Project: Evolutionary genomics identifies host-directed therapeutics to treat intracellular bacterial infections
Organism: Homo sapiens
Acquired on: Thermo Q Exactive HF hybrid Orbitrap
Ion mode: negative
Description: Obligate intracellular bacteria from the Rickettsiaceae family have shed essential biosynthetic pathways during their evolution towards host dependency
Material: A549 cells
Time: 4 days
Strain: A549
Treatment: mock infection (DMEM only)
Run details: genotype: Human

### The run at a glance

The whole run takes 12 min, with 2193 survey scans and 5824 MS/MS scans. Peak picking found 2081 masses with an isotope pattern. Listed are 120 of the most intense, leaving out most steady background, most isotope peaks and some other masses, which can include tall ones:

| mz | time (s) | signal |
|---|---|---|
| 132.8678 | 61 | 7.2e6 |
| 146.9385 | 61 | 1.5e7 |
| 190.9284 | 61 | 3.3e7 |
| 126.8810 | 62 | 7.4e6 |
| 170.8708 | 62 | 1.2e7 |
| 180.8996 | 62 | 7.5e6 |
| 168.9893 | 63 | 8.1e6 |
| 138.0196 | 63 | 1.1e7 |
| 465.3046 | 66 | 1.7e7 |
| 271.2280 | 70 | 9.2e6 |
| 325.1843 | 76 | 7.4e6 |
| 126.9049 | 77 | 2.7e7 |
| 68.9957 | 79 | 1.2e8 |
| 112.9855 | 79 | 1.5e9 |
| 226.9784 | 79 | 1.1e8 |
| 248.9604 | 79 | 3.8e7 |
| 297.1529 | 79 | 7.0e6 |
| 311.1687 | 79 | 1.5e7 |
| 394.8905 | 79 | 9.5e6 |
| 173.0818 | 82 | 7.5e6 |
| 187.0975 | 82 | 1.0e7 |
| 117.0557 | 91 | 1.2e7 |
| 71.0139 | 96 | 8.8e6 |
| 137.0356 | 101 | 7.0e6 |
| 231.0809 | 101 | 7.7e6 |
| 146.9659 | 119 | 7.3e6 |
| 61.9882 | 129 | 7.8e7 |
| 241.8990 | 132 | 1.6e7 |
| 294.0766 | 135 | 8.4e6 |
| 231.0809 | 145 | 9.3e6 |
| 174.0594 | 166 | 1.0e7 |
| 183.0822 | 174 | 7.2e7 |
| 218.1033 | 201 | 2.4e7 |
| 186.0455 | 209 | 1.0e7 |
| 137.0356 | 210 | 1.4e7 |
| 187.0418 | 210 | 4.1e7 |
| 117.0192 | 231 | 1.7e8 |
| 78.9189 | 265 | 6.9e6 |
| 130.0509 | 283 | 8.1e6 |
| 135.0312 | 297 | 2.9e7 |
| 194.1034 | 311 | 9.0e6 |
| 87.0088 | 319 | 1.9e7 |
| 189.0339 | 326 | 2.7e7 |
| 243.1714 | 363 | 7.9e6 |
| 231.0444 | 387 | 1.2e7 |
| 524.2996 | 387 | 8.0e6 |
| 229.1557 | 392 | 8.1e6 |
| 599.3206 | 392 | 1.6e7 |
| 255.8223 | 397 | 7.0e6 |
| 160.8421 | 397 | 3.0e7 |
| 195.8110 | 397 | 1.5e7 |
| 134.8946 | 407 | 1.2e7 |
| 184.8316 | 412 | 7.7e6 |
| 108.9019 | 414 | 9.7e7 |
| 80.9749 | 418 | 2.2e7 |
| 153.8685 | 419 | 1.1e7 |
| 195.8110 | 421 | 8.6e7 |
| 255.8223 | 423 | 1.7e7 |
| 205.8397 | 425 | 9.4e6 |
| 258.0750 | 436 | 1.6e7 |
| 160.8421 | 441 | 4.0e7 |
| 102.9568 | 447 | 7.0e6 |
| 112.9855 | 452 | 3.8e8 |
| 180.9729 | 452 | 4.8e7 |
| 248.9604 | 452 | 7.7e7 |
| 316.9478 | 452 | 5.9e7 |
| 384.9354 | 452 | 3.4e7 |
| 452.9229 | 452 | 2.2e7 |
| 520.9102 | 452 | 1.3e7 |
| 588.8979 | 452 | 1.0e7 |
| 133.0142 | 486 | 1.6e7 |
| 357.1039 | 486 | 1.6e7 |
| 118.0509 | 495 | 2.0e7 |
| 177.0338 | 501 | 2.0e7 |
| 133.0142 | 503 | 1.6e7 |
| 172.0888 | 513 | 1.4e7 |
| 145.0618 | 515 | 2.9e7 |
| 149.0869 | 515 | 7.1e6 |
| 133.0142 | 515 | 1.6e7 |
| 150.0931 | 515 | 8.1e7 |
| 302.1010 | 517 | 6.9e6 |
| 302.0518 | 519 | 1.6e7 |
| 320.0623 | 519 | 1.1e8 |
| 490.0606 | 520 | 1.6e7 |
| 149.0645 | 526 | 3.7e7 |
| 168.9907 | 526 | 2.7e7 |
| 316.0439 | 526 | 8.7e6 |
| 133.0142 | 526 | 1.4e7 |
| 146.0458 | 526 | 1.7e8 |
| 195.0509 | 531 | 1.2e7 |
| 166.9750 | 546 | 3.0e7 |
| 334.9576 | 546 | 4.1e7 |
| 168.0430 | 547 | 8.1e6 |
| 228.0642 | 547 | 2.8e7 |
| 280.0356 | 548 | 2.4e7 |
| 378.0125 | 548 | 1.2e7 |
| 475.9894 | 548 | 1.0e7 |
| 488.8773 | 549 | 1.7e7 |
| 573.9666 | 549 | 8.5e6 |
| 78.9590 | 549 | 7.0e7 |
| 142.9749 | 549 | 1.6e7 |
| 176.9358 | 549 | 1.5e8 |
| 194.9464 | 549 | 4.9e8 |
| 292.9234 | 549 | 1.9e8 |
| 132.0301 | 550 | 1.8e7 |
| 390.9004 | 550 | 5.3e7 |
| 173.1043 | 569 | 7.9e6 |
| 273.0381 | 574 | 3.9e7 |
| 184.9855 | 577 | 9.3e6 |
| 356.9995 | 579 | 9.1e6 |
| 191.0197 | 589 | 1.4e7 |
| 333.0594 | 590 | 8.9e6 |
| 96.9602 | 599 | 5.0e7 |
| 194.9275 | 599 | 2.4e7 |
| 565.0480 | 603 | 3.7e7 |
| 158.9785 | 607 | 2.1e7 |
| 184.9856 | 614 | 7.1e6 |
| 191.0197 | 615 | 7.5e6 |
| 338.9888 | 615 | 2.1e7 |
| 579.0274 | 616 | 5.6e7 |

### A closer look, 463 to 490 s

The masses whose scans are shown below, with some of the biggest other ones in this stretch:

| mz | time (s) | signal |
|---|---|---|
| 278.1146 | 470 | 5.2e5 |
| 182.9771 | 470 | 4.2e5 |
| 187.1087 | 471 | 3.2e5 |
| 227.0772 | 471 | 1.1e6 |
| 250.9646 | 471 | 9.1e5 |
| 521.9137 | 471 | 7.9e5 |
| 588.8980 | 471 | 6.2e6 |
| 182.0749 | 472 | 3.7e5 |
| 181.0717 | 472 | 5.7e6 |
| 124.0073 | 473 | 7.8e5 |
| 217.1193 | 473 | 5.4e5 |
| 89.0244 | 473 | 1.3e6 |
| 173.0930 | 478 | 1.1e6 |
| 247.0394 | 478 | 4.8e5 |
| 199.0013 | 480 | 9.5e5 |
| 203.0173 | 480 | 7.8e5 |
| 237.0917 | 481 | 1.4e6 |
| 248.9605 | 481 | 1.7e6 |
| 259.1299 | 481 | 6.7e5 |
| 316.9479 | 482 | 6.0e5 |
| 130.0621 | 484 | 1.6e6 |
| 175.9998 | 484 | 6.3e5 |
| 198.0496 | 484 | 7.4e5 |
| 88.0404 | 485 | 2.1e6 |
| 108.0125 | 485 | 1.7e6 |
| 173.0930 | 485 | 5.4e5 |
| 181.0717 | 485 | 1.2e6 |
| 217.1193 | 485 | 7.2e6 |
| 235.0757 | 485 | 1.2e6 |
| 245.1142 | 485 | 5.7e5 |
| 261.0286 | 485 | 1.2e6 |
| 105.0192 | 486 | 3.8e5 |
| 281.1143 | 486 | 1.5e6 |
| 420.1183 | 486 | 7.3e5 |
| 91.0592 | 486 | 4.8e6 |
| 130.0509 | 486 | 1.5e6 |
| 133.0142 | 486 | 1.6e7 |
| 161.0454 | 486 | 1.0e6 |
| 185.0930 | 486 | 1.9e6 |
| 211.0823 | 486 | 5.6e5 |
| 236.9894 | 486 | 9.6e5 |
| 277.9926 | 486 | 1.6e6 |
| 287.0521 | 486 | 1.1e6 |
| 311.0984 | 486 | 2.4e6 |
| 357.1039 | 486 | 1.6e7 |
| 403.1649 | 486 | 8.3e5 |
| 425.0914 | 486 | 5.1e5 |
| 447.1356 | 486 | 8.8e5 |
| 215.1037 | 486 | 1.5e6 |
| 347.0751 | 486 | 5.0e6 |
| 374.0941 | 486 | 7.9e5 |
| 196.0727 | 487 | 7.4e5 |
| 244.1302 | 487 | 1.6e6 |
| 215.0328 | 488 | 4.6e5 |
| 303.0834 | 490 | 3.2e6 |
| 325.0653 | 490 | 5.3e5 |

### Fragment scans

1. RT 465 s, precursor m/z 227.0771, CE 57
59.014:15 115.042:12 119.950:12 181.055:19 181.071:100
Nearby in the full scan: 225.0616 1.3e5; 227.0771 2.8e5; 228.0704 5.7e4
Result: Composition C7H15O8-; not identified further. (p = 1.00).
Peak assignments:
181.071 = C6H13O6- (loss of CH2O2)
59.014 = C2H3O2- (loss of C5H12O6)

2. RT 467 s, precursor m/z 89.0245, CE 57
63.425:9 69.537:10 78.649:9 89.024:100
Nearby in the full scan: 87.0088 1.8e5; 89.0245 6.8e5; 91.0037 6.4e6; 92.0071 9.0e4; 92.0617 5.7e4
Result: Composition C3H5O3-; not identified further. A better scan would help confirm this.

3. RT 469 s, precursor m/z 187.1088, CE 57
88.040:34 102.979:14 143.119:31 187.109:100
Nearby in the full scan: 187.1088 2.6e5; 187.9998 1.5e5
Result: Likely formula C8H16N2O3 ([M-H]-, ion C8H15N2O3-). (p = 0.95).
Peak assignments:
187.109 = C8H15N2O3- precursor
143.119 = C7H15N2O- (loss of CO2)
88.040 = C3H6NO2- (loss of C5H9NO)

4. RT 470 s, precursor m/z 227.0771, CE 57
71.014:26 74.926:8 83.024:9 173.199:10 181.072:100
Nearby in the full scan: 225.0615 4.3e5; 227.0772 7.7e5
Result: Composition C7H15O8-; not identified further. (p = 1.00).
Peak assignments:
181.072 = C6H13O6- (loss of CH2O2)
71.014 = C3H3O2-

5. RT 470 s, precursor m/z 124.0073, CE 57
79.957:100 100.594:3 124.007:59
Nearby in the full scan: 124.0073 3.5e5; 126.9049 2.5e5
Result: [M-H]- of C2H7NO3S, probably Taurine, NCCS(=O)(=O)O. A better scan would help confirm this. (p = 0.86).
Chance of each structure for C2H7NO3S [M-H]-:
Taurine, NCCS(=O)(=O)O (0.86)
dimethylsulfamic acid, CN(C)S(=O)(=O)O (0.03)
not listed (0.11)

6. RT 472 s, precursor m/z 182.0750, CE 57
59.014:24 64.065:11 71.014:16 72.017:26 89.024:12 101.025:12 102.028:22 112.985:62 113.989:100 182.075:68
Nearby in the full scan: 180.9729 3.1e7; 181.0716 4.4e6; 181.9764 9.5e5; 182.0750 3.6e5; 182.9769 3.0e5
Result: Best ion formula, uncertain: C6H13O6-. What was isolated is the M+1 isotope of that ion. The spectrum may be mixed.

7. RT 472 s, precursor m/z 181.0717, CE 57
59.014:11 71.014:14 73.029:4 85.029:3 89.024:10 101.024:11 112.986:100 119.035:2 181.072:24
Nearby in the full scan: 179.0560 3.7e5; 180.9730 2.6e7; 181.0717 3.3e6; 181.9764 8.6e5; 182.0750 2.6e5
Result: Likely Mannitol, OCC(O)C(O)C(O)C(O)CO or a close isomer (C6H14O6, [M-H]-). Some main peaks are unassigned, so the spectrum may be mixed. The spectrum may be mixed.

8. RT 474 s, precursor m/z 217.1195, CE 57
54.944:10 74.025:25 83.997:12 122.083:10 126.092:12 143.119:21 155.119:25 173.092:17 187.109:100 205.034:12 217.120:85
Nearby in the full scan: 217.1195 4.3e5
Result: Likely formula C9H18N2O4 ([M-H]-, ion C9H17N2O4-). (p = 0.96).
Peak assignments:
217.120 = C9H17N2O4- precursor
187.109 = C8H15N2O3- (loss of CH2O)
173.092 = C7H13N2O3- (loss of C2H4O)
155.119 = C8H15N2O- (loss of CH2O3)
143.119 = C7H15N2O- (loss of C2H2O3)
126.092 = C7H12NO- (loss of C2H5NO3)
83.997 = C2N2O2-•
74.025 = C2H4NO2- (loss of C7H13NO2)
Chance of each structure for C9H18N2O4 [M-H]-:
Leu-Ser, CC(C)CC(N)C(=O)NC(CO)C(=O)O (0.16)
isoleucylserine, CCC(C)C(N)C(=O)NC(CO)C(=O)O (0.11)
not listed (0.73)

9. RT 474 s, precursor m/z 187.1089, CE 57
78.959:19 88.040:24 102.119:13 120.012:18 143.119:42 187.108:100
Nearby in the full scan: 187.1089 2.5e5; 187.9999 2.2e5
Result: Likely formula C8H16N2O3 ([M-H]-, ion C8H15N2O3-). (p = 0.95).
Peak assignments:
187.108 = C8H15N2O3- precursor
143.119 = C7H15N2O- (loss of CO2)
88.040 = C3H6NO2- (loss of C5H9NO)
Chance of each structure for C8H16N2O3 [M-H]-:
Val-L-Ala, CC(NC(=O)C(N)C(C)C)C(=O)O (0.23)
Ala-Val, CC(N)C(=O)NC(C(=O)O)C(C)C (0.08)
not listed (0.69)

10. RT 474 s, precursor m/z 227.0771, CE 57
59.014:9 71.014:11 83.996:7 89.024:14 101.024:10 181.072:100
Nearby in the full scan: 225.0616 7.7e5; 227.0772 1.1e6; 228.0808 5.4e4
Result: Elutes with scan 7, and together they fit one molecule, C6H14O6, as [M-H]- there and [M+HCOO]- here. So this ion is probably C7H15O8-.
Peak assignments:
181.072 = C6H13O6- (loss of CH2O2)
101.024 = C4H5O3-
89.024 = C3H5O3- (loss of C4H10O5)
71.014 = C3H3O2-
59.014 = C2H3O2- (loss of C5H12O6)

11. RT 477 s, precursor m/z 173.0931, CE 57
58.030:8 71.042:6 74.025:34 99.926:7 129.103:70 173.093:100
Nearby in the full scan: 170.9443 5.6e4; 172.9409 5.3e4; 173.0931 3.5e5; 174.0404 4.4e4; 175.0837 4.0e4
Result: Likely formula C7H14N2O3 ([M-H]-, ion C7H13N2O3-). (p = 1.00). Likely class: Carboxylic acids and derivatives.
Peak assignments:
173.093 = C7H13N2O3- precursor
129.103 = C6H13N2O- (loss of CO2)
74.025 = C2H4NO2- (loss of C5H9NO)
58.030 = C2H4NO- (loss of C5H9NO2)
Chance of each structure for C7H14N2O3 [M-H]-:
val-gly, CC(C)C(N)C(=O)NCC(=O)O (0.46)
not listed (0.54)

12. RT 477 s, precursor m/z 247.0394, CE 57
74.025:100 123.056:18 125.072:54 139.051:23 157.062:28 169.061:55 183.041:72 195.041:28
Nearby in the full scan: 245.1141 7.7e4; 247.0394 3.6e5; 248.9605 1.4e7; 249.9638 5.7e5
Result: Likely formula C8H12N2O5S ([M-H]-, ion C8H11N2O5S-). (p = 0.96). Likely class: Carboxylic acids and derivatives.
Peak assignments:
195.041 = C8H7N2O4-
183.041 = C7H7N2O4- (loss of CH4OS)
169.061 = C7H9N2O3- (loss of CH2O2S)
157.062 = C6H9N2O3- (loss of C2H2O2S)
139.051 = C6H7N2O2- (loss of C2H4O3S)
125.072 = C6H9N2O- (loss of C2H2O4S)
123.056 = C6H7N2O- (loss of C2H4O4S)
74.025 = C2H4NO2- (loss of C6H7NO3S)
Chance of each structure for C8H12N2O5S [M-H]-:
O=C(O)CNC(=O)C1CSCC(C(=O)O)N1 (in silico) (0.11)
O=C(O)CN(CC(=O)O)C(=O)C1CSCN1 (0.08)
not listed (0.81)

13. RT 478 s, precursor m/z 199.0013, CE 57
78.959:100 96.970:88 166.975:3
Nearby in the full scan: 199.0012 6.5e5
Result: Likely formula C4H9O7P ([M-H]-, ion C4H8O7P-). (p = 1.00).
Peak assignments:
96.970 = H2O4P- (loss of C4H6O3)
78.959 = O3P- (loss of C4H8O4)
Chance of each structure for C4H9O7P [M-H]-:
COC(=O)C(O)COP(=O)(O)O (in silico) (0.11)
Erythrose 4-phosphate, O=CC(O)C(O)COP(=O)(O)O (0.10)
COC(COP(=O)(O)O)C(=O)O (in silico) (0.05)
not listed (0.74)

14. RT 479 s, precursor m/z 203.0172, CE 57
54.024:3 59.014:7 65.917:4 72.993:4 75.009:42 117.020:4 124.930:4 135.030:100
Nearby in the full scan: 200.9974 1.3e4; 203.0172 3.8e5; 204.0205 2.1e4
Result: Composition C5H8NaO7-; not identified further. Another ion of the same compound would help confirm this. (p = 0.95).
Peak assignments:
135.030 = C4H7O5- (loss of CHNaO2)
75.009 = C2H3O3- (loss of C3H5NaO4)
72.993 = C2HO3- (loss of C3H7NaO4)
59.014 = C2H3O2- (loss of C3H5NaO5)

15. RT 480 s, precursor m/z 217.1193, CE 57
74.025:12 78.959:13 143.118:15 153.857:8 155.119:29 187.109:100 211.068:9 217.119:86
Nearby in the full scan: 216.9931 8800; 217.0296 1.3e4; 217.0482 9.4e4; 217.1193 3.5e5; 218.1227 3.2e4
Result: Likely formula C9H18N2O4 ([M-H]-, ion C9H17N2O4-). (p = 0.95).
Peak assignments:
217.119 = C9H17N2O4- precursor
187.109 = C8H15N2O3- (loss of CH2O)
155.119 = C8H15N2O- (loss of CH2O3)
143.118 = C7H15N2O- (loss of C2H2O3)
74.025 = C2H4NO2- (loss of C7H13NO2)
Chance of each structure for C9H18N2O4 [M-H]-:
Leu-Ser, CC(C)CC(N)C(=O)NC(CO)C(=O)O (0.16)
isoleucylserine, CCC(C)C(N)C(=O)NC(CO)C(=O)O (0.11)
not listed (0.73)

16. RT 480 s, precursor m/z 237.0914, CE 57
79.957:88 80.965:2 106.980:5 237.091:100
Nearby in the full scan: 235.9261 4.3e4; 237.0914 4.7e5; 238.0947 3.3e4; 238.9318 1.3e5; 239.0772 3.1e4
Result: 4-(2-Hydroxyethyl)-1-piperazineethanesulfonic acid, O=S(=O)(O)CCN1CCN(CCO)CC1; C8H18N2O4S, [M-H]-. No standard was run. (p = 0.94). Likely class: Diazinanes.
Peak assignments:
237.091 = C8H17N2O4S- precursor
106.980 = C2H3O3S- (loss of C6H14N2O)
Chance of each structure for C8H18N2O4S [M-H]-:
4-(2-Hydroxyethyl)-1-piperazineethanesulfonic acid, O=S(=O)(O)CCN1CCN(CCO)CC1 (0.94)
not listed (0.06)

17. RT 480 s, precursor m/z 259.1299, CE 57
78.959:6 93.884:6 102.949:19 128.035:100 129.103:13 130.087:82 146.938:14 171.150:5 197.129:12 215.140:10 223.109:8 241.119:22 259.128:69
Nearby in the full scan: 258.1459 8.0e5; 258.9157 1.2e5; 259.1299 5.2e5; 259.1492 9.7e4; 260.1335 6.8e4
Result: Level 2: gamma-Glutamylleucine | C11H20N2O5 | [M-H]- | CC(C)CC(NC(=O)CCC(N)C(=O)O)C(=O)O Stereochemistry is not determined.
Peak assignments:
259.128 = C11H19N2O5- precursor
241.119 = C11H17N2O4- (loss of H2O)
223.109 = C11H15N2O3- (loss of 2 H2O)
197.129 = C10H17N2O2- (loss of CH2O3)
130.087 = C6H12NO2- (loss of C5H7NO3)
128.035 = C5H6NO3- (loss of C6H13NO2)

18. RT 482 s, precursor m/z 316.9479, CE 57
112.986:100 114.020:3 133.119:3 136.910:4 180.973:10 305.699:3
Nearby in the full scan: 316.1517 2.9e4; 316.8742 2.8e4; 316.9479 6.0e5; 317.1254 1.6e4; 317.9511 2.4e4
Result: Reads as inorganic or metal-containing ion. (p = 0.80)

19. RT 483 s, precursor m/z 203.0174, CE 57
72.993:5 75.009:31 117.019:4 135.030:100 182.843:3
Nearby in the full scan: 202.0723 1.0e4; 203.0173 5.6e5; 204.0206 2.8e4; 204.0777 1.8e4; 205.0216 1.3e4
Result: Composition C5H8NaO7-; not identified further. Another ion of the same compound would help confirm this. (p = 0.95).
Peak assignments:
135.030 = C4H7O5- (loss of CHNaO2)
117.019 = C4H5O4- (loss of CH3NaO3)
75.009 = C2H3O3- (loss of C3H5NaO4)
72.993 = C2HO3- (loss of C3H7NaO4)

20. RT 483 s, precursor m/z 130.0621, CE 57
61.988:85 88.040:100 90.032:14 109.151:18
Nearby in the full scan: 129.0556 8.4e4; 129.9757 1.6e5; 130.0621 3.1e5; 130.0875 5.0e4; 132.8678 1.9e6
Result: Composition C4H8N3O2-; not identified further. (p = 1.00).
Peak assignments:
88.040 = C3H6NO2- (loss of CH2N2)

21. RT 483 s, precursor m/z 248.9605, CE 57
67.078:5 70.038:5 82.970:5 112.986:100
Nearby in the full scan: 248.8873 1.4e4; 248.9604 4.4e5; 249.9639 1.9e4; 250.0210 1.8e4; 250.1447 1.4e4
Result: Reads as inorganic or metal-containing ion. (p = 0.65)

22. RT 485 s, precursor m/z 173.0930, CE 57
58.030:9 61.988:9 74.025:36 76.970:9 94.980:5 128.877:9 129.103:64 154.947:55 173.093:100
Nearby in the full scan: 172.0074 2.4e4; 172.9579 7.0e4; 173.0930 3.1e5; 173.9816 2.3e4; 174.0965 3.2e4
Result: Composition C7H13N2O3-; not identified further. (p = 0.99). Likely class: Carboxylic acids and derivatives.
Peak assignments:
173.093 = C7H13N2O3- precursor
129.103 = C6H13N2O- (loss of CO2)
74.025 = C2H4NO2- (loss of C5H9NO)
58.030 = C2H4NO- (loss of C5H9NO2)

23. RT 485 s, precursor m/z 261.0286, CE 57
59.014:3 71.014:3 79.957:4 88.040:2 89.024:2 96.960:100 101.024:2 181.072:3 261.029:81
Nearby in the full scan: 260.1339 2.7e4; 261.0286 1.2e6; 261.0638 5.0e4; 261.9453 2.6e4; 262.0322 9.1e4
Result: Likely formula C6H14O9S ([M-H]-, ion C6H13O9S-). (p = 0.99).
Peak assignments:
261.029 = C6H13O9S- precursor
96.960 = HO4S- (loss of C6H12O5)
Chance of each structure for C6H14O9S [M-H]-:
O=S(=O)(O)OCC(O)C(O)C(O)C(O)CO (in silico) (0.11)
not listed (0.89)

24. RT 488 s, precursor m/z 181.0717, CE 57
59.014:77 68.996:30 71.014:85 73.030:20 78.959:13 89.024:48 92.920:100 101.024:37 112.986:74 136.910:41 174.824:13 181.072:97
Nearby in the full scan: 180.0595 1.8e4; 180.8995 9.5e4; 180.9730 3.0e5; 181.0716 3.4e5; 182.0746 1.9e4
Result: Composition C6H13O6-; not identified further. The spectrum may be mixed.

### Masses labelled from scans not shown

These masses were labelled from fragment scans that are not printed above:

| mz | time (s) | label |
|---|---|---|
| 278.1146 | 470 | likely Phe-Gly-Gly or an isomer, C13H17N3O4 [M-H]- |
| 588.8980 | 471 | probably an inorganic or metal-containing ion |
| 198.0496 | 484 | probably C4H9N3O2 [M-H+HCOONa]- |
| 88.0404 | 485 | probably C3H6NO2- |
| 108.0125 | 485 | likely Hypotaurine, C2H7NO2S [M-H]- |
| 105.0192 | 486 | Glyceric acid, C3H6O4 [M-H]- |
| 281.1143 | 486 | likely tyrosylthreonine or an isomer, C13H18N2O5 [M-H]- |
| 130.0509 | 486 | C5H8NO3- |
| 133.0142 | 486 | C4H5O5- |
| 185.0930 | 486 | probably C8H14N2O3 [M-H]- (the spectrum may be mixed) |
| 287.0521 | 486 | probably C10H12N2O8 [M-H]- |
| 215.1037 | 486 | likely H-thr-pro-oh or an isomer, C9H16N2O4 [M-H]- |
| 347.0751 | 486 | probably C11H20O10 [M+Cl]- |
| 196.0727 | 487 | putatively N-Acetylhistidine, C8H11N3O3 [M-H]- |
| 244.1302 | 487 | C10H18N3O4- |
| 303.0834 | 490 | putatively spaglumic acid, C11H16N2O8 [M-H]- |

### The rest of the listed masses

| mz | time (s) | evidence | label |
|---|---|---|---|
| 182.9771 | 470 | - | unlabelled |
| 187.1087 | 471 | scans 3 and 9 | probably C8H16N2O3 [M-H]- |
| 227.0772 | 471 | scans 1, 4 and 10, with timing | probably [M+HCOO]- of the molecule that gives 181.0717 (likely Mannitol or an isomer) |
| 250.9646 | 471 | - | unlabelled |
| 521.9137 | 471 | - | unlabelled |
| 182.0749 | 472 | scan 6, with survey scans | probably an isotope peak of 181.0717 |
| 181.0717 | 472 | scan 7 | likely Mannitol or an isomer, C6H14O6 [M-H]- (the spectrum may be mixed) |
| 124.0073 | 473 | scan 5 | likely Taurine, C2H7NO3S [M-H]- |
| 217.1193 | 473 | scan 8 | probably C9H18N2O4 [M-H]- |
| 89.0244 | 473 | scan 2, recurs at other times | probably C3H5O3- (perhaps background, or a peak's tail) |
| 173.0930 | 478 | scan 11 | probably C7H14N2O3 [M-H]- |
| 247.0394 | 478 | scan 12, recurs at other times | probably C8H12N2O5S [M-H]- (perhaps background, or a peak's tail) |
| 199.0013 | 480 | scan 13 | probably C4H9O7P [M-H]- |
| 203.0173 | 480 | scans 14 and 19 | probably C5H8NaO7- |
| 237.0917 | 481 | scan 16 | 4-(2-Hydroxyethyl)-1-piperazineethanesulfonic acid, C8H18N2O4S [M-H]-, usually a lab contaminant |
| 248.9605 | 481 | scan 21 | probably an inorganic or metal-containing ion |
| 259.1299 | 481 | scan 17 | putatively gamma-Glutamylleucine or an isomer, C11H20N2O5 [M-H]- |
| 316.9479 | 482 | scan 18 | probably an inorganic or metal-containing ion |
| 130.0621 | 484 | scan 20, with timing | probably [M-H]- of the molecule that gives 198.0496 (C4H9N3O2) |
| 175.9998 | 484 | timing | probably [M-H+HCOONa]- of the molecule that gives 108.0125 (likely Hypotaurine) |
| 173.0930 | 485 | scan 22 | C7H13N2O3- |
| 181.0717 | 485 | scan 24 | probably C6H13O6- (the spectrum may be mixed) |
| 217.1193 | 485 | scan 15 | probably C9H18N2O4 [M-H]- |
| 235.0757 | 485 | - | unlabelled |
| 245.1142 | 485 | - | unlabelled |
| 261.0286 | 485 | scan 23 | probably C6H14O9S [M-H]- |
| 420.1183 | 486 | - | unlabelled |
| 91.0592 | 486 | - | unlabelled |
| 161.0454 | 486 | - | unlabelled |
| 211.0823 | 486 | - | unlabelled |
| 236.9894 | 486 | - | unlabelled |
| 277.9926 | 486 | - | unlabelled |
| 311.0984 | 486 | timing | probably [M-H]- of the molecule that gives 347.0751 (C11H20O10) |
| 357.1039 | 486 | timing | probably [M+HCOO]- of the molecule that gives 347.0751 (C11H20O10) |
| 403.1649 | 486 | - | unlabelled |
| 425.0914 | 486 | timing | probably [M+CF3COO]- of the molecule that gives 347.0751 (C11H20O10) |
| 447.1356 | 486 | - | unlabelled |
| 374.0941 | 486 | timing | probably [M+NO3]- of the molecule that gives 347.0751 (C11H20O10) |
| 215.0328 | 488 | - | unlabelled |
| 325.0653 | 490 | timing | probably [M+Na-2H]- of the molecule that gives 303.0834 (putatively spaglumic acid) |

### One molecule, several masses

- At 472 s, 2 masses probably come from one molecule, likely Mannitol or an isomer (C6H14O6): 181.0717 [M-H]- and 227.0772 [M+HCOO]-.
- At 484 s, 2 masses probably come from one molecule, C4H9N3O2: 198.0496 [M-H+HCOONa]- and 130.0621 [M-H]-.
- At 485 s, 2 masses probably come from one molecule, likely Hypotaurine (C2H7NO2S): 108.0125 [M-H]- and 175.9998 [M-H+HCOONa]-.
- At 486 s, 5 masses probably come from one molecule, C11H20O10: 347.0751 [M+Cl]-, 311.0984 [M-H]-, 357.1039 [M+HCOO]-, 374.0941 [M+NO3]- and 425.0914 [M+CF3COO]-.
- At 490 s, 2 masses probably come from one molecule, putatively spaglumic acid (C11H16N2O8): 303.0834 [M-H]- and 325.0653 [M+Na-2H]-.